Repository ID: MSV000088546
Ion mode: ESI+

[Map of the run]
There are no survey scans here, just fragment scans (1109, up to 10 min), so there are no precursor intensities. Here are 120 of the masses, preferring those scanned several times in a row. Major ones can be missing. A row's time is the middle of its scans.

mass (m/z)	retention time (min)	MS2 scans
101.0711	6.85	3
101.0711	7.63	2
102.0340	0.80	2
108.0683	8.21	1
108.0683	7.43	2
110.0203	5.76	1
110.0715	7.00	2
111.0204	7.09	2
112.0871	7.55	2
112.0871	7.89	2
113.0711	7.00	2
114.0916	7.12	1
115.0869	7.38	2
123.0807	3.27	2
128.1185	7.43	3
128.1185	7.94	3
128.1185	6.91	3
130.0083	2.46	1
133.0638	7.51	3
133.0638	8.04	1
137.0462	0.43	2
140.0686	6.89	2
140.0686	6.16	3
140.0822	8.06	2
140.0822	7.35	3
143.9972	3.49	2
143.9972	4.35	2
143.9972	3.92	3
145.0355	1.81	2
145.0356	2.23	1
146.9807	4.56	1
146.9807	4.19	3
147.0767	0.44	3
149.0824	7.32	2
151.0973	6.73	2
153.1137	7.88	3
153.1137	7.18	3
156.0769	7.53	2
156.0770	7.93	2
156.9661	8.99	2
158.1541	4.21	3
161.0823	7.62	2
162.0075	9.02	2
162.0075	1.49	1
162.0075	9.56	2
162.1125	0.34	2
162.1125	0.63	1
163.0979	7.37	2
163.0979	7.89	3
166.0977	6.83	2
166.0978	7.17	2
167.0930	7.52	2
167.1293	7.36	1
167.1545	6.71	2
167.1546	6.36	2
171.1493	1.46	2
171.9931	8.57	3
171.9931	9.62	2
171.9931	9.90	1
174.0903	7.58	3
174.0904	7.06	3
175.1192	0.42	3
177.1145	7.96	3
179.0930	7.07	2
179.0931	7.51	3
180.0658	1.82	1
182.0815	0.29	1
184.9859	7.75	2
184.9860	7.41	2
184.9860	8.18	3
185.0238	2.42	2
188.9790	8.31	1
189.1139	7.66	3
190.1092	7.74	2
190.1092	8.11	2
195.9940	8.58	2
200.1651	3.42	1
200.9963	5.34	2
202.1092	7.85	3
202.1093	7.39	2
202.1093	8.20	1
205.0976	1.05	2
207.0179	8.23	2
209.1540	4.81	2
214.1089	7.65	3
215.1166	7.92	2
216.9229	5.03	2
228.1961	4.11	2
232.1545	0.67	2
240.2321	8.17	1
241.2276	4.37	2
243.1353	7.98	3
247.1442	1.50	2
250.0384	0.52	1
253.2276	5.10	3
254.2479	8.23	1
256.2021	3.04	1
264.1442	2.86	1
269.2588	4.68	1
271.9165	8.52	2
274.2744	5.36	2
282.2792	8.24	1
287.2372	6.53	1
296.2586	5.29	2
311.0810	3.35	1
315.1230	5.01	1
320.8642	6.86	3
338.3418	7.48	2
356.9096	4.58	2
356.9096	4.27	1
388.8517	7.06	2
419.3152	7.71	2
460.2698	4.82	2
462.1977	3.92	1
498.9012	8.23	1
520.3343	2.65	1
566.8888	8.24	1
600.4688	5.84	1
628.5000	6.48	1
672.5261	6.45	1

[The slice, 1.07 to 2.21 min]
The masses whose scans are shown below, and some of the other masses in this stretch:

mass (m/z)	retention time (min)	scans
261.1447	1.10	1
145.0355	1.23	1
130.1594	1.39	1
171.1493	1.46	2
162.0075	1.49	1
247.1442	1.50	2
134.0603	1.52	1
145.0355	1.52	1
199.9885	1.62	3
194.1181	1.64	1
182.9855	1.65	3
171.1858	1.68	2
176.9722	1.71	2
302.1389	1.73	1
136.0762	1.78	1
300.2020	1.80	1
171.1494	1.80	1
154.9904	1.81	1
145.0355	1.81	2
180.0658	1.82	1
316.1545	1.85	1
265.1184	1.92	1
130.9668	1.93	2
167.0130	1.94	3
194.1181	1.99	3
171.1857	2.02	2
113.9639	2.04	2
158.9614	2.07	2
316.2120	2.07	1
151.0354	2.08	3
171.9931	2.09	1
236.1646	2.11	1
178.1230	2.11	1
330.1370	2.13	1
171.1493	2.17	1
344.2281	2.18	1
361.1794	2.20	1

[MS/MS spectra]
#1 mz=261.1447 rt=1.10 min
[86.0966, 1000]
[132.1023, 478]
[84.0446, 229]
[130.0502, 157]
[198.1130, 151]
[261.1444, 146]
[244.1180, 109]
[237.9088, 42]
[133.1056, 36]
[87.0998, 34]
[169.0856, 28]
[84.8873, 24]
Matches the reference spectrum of gamma-Glutamylleucine. Formula C11H20N2O5, ion [M+H]+, structure CC(C)CC(NC(=O)CCC(N)C(=O)O)C(=O)O. Regioisomers cannot be ruled out by MS2.

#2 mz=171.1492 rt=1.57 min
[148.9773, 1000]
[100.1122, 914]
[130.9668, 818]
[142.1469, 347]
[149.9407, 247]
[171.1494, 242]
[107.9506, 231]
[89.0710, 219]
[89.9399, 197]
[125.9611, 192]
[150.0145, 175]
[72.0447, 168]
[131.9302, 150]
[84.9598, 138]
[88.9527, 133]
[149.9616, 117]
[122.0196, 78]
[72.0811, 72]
C9H19N2O+; most likely C9H18N2O as [M+H]+. No structure assigned. Much of the strong signal is not assigned to this ion.

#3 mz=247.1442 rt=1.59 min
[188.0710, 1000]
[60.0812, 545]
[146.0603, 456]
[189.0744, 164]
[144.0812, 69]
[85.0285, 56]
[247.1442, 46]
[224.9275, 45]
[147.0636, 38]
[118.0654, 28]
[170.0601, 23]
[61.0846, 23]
Level 2: Hypaphorine | C14H18N2O2 | [M+H]+ | C[N+](C)(C)C(Cc1c[nH]c2ccccc12)C(=O)[O-] Stereochemistry is not determined.

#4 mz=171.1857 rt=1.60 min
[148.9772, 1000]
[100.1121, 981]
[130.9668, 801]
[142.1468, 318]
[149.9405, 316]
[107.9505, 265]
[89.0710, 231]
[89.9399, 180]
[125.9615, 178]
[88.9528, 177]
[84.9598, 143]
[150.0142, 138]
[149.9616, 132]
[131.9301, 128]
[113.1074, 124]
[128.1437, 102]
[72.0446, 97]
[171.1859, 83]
C10H23N2+; most likely C10H22N2 as [M+H]+. No structure assigned. Much of the strong signal is not assigned to this ion.

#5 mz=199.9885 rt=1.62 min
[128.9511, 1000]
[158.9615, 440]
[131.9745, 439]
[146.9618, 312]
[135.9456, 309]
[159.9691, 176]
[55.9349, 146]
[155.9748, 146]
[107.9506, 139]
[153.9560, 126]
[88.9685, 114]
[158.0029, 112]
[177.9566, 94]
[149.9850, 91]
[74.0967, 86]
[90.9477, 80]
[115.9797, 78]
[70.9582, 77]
Reads as inorganic or metal-containing ion.

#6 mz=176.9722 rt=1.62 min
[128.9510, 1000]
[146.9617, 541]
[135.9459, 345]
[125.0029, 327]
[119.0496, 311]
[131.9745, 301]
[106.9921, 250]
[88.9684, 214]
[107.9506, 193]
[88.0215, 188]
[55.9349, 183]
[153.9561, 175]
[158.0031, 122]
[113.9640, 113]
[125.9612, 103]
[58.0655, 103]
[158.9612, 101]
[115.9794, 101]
Reads as inorganic or metal-containing ion.

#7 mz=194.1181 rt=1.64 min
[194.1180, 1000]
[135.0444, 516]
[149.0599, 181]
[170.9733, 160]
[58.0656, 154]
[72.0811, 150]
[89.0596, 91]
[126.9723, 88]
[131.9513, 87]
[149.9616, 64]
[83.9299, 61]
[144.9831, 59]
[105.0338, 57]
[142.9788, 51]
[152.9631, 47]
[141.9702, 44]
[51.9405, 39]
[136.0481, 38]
Neutral losses: C2H7N to 149.0599, C3H9N to 135.0444. Fragment formulas: 149.0599 C9H9O2+, 135.0444 C8H7O2+, 72.0811 C4H10N+, 58.0656 C3H8N+. Ion formula probably C11H16NO2+.
Possible structures for C11H16NO2 [M]+ (probability):
  (3-carboxyphenyl)methyl-trimethylazanium, C[N+](C)(C)Cc1cccc(C(=O)O)c1 (0.47)
  (4-carboxyphenyl)methyl-trimethylazanium, C[N+](C)(C)Cc1ccc(C(=O)O)cc1 (0.05)
  none of these (0.48)

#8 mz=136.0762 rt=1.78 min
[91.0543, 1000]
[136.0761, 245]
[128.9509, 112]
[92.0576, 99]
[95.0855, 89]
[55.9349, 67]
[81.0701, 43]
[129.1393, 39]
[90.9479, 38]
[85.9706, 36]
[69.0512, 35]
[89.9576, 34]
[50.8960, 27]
Neutral losses: CH3NO to 91.0543. Composition C8H10NO+; not identified further. A better scan would help confirm this.

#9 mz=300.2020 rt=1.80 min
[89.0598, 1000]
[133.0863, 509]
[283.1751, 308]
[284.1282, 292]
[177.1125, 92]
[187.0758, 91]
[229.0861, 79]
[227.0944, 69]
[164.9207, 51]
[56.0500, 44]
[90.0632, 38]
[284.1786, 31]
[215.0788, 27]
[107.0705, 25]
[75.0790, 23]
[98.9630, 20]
[M+NH4]+ of C12H26O7: Hexaethylene glycol, OCCOCCOCCOCCOCCOCCO. Likely class: Organooxygen compounds.
Possible structures for C12H26O7 [M+NH4]+ (probability):
  Hexaethylene glycol, OCCOCCOCCOCCOCCOCCO (0.90)
  none of these (0.10)

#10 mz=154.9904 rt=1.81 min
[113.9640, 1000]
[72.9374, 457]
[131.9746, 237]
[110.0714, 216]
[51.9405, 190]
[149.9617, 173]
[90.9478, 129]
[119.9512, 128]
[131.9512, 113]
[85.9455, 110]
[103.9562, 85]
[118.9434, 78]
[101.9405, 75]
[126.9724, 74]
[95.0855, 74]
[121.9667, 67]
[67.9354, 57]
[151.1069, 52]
Reads as inorganic or metal-containing ion.

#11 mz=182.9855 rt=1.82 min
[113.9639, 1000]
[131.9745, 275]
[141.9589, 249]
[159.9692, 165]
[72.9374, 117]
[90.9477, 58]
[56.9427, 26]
Reads as inorganic or metal-containing ion.

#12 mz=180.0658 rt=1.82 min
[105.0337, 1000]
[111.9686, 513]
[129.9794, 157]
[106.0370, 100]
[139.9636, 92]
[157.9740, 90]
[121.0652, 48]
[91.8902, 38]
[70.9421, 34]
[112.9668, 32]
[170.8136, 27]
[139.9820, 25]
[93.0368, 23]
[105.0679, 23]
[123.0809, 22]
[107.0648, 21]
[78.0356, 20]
Composition C9H10NO3+; not identified further. Likely class: Benzene and substituted derivatives.

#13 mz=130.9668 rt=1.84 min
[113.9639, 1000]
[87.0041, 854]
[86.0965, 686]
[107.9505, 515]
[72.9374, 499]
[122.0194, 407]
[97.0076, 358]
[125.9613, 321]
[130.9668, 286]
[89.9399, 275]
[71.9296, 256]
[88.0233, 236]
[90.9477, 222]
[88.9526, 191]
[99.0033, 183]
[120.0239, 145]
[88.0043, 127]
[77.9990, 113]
Likely iron adduct ion: FeC2H5NO2+.

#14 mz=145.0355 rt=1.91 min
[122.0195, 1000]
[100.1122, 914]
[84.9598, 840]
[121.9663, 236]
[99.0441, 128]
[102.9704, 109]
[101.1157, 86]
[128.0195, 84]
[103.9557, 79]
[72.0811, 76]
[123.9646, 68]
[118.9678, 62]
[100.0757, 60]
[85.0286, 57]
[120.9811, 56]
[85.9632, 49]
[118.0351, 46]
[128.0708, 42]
Small ions: 99.0441 C5H7O2+, 85.0286 C4H5O2+.

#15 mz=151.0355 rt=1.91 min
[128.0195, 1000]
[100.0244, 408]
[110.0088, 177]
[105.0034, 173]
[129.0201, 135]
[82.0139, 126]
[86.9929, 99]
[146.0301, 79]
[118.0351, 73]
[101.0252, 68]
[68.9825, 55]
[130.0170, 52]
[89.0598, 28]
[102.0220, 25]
Likely magnesium adduct ion: MgC5H7N2O2+.

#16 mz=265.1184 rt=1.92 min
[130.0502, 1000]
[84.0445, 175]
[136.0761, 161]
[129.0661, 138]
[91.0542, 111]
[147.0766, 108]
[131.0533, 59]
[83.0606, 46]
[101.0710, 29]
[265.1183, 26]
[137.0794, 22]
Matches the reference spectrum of Phenylacetylglutamine. Formula C13H16N2O4, ion [M+H]+, structure NC(=O)CCC(NC(=O)Cc1ccccc1)C(=O)O. (Organic acids and derivatives / Carboxylic acids and derivatives)

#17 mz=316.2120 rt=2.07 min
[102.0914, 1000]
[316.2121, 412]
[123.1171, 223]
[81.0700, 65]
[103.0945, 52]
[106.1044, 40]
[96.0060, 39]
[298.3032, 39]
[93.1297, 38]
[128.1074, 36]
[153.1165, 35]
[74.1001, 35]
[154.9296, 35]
Assigned ions: 123.1171 C9H15+, 102.0914 C5H12NO+. C16H30NO5+; most likely C16H29NO5 as [M+H]+. No structure assigned.
Possible structures for C16H29NO5 [M+H]+ (probability):
  COC(=O)CCC(=O)OCCN1C(C)(C)CC(O)CC1(C)C (0.11)
  CC1(C)CC(OC(=O)CCCC(=O)O)CC(C)(C)N1CCO (in silico) (0.03)
  COC(=O)CCC(=O)OC1CC(C)(C)N(CCO)C(C)(C)C1 (in silico) (0.03)
  none of these (0.83)

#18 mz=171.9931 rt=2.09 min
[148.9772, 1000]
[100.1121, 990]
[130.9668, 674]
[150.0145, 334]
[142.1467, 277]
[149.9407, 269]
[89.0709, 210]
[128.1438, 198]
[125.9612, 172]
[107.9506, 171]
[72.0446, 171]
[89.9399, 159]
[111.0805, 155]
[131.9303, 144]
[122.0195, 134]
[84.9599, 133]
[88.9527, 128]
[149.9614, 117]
Reads as inorganic or metal-containing ion.

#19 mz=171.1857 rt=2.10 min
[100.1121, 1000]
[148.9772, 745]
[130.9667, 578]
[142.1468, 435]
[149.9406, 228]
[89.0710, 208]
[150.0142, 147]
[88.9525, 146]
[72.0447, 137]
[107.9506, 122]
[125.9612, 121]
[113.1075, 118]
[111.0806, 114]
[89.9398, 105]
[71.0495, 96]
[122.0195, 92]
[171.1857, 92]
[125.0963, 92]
Composition C10H23N2+; not identified further. A better scan would help confirm this. Much of the strong signal is not assigned to this ion.

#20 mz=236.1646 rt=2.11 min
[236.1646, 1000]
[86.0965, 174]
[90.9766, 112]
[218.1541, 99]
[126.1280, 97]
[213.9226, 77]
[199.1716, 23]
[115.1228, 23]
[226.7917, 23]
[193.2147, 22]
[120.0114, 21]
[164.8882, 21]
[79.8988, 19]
Composition C14H22NO2+; not identified further.

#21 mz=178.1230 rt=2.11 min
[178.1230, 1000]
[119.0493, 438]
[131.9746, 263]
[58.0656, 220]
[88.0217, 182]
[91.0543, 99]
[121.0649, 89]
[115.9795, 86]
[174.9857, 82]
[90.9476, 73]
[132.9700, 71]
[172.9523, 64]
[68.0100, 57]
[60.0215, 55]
Neutral losses: C3H9N to 119.0493. Composition C11H16NO+; not identified further. A better scan would help confirm this.

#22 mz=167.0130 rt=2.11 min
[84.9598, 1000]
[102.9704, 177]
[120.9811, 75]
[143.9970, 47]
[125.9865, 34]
Reads as inorganic or metal-containing ion.

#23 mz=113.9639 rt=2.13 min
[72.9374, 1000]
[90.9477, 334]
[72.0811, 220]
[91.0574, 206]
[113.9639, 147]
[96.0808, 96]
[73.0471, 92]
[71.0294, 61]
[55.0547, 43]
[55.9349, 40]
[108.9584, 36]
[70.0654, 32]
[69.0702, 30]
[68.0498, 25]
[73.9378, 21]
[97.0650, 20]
Likely iron adduct ion: FeC2H4NO+.

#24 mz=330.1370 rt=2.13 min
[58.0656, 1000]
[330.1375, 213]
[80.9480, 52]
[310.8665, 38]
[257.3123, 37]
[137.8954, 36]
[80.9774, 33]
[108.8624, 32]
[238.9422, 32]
Small ions: 58.0656 C3H8N+. Ranked ion formulas (unconfirmed): C18H21ClN3O+, score 0.28; C15H24NO5S+, score 0.14.

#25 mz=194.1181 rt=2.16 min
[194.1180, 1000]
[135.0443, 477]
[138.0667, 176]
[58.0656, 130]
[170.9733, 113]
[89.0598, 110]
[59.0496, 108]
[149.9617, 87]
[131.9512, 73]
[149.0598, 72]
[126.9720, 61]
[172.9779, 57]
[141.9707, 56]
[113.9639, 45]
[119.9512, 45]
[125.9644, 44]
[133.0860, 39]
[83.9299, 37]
Neutral losses: C2H7N to 149.0598, C3H9N to 135.0443. Composition C11H16NO2+; not identified further. A better scan would help confirm this.

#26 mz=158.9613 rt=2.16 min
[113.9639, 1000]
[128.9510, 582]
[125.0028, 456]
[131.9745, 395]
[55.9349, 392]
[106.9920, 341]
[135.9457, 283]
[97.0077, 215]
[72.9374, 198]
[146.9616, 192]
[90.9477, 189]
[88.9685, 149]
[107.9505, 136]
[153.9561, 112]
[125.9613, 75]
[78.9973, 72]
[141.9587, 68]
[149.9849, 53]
Reads as salt cluster ion.

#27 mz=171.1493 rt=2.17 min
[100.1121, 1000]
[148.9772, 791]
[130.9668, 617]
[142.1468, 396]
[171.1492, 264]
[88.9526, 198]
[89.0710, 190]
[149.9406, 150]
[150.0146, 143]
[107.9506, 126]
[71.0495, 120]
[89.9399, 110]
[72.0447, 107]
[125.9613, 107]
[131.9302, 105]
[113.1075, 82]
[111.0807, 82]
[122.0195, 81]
C9H19N2O+; most likely C9H18N2O as [M+H]+. No structure assigned. Much of the strong signal is not assigned to this ion.

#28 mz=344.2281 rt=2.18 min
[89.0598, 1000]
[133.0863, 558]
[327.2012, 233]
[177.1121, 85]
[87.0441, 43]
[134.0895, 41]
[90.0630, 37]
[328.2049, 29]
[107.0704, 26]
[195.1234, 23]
[M+NH4]+ of C14H30O8: heptaethylene glycol, OCCOCCOCCOCCOCCOCCOCCO. Likely class: Organooxygen compounds.
Possible structures for C14H30O8 [M+NH4]+ (probability):
  heptaethylene glycol, OCCOCCOCCOCCOCCOCCOCCO (0.96)
  none of these (0.04)

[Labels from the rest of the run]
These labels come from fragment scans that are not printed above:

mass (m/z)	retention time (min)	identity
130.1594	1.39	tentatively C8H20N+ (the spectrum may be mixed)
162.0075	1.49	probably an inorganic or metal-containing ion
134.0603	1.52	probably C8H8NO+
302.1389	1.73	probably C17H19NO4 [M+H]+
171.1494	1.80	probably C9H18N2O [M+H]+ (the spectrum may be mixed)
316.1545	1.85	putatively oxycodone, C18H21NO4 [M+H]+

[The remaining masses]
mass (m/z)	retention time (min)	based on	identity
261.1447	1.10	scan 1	putatively gamma-Glutamylleucine or an isomer, C11H20N2O5 [M+H]+
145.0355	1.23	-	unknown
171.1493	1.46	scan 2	probably C9H18N2O [M+H]+ (the spectrum may be mixed)
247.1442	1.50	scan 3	putatively Hypaphorine, C14H18N2O2 [M+H]+
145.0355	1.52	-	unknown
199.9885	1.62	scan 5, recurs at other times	probably an inorganic or metal-containing ion (perhaps background, or a peak's tail)
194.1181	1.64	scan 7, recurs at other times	tentatively C11H16NO2+ (perhaps background, or a peak's tail)
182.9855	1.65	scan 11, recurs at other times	probably an inorganic or metal-containing ion (perhaps background, or a peak's tail)
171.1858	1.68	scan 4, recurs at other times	probably C10H22N2 [M+H]+ (the spectrum may be mixed) (perhaps background, or a peak's tail)
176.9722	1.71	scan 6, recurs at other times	probably an inorganic or metal-containing ion (perhaps background, or a peak's tail)
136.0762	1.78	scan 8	probably C8H10NO+
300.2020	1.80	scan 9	Hexaethylene glycol, C12H26O7 [M+NH4]+, usually a lab contaminant
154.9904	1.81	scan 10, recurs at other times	probably an inorganic or metal-containing ion (perhaps background, or a peak's tail)
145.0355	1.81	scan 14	unknown
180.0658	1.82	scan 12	C9H10NO3+
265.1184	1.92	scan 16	putatively Phenylacetylglutamine, C13H16N2O4 [M+H]+
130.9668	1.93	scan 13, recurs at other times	probably an iron adduct ion (perhaps background, or a peak's tail)
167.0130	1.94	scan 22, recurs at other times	probably an inorganic or metal-containing ion (perhaps background, or a peak's tail)
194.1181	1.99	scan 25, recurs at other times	probably C11H16NO2+ (perhaps background, or a peak's tail)
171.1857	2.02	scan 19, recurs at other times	probably C10H23N2+ (the spectrum may be mixed) (perhaps background, or a peak's tail)
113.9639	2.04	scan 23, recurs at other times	probably an iron adduct ion (perhaps background, or a peak's tail)
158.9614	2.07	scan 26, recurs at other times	probably a salt cluster ion (perhaps background, or a peak's tail)
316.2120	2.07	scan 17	probably C16H29NO5 [M+H]+
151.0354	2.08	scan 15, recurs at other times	probably a magnesium adduct ion (perhaps background, or a peak's tail)
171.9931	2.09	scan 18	probably an inorganic or metal-containing ion
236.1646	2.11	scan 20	C14H22NO2+
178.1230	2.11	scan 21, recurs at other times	probably C11H16NO+ (perhaps background, or a peak's tail)
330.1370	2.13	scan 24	unknown
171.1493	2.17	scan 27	probably C9H18N2O [M+H]+ (the spectrum may be mixed)
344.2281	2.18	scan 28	heptaethylene glycol, C14H30O8 [M+NH4]+, usually a lab contaminant
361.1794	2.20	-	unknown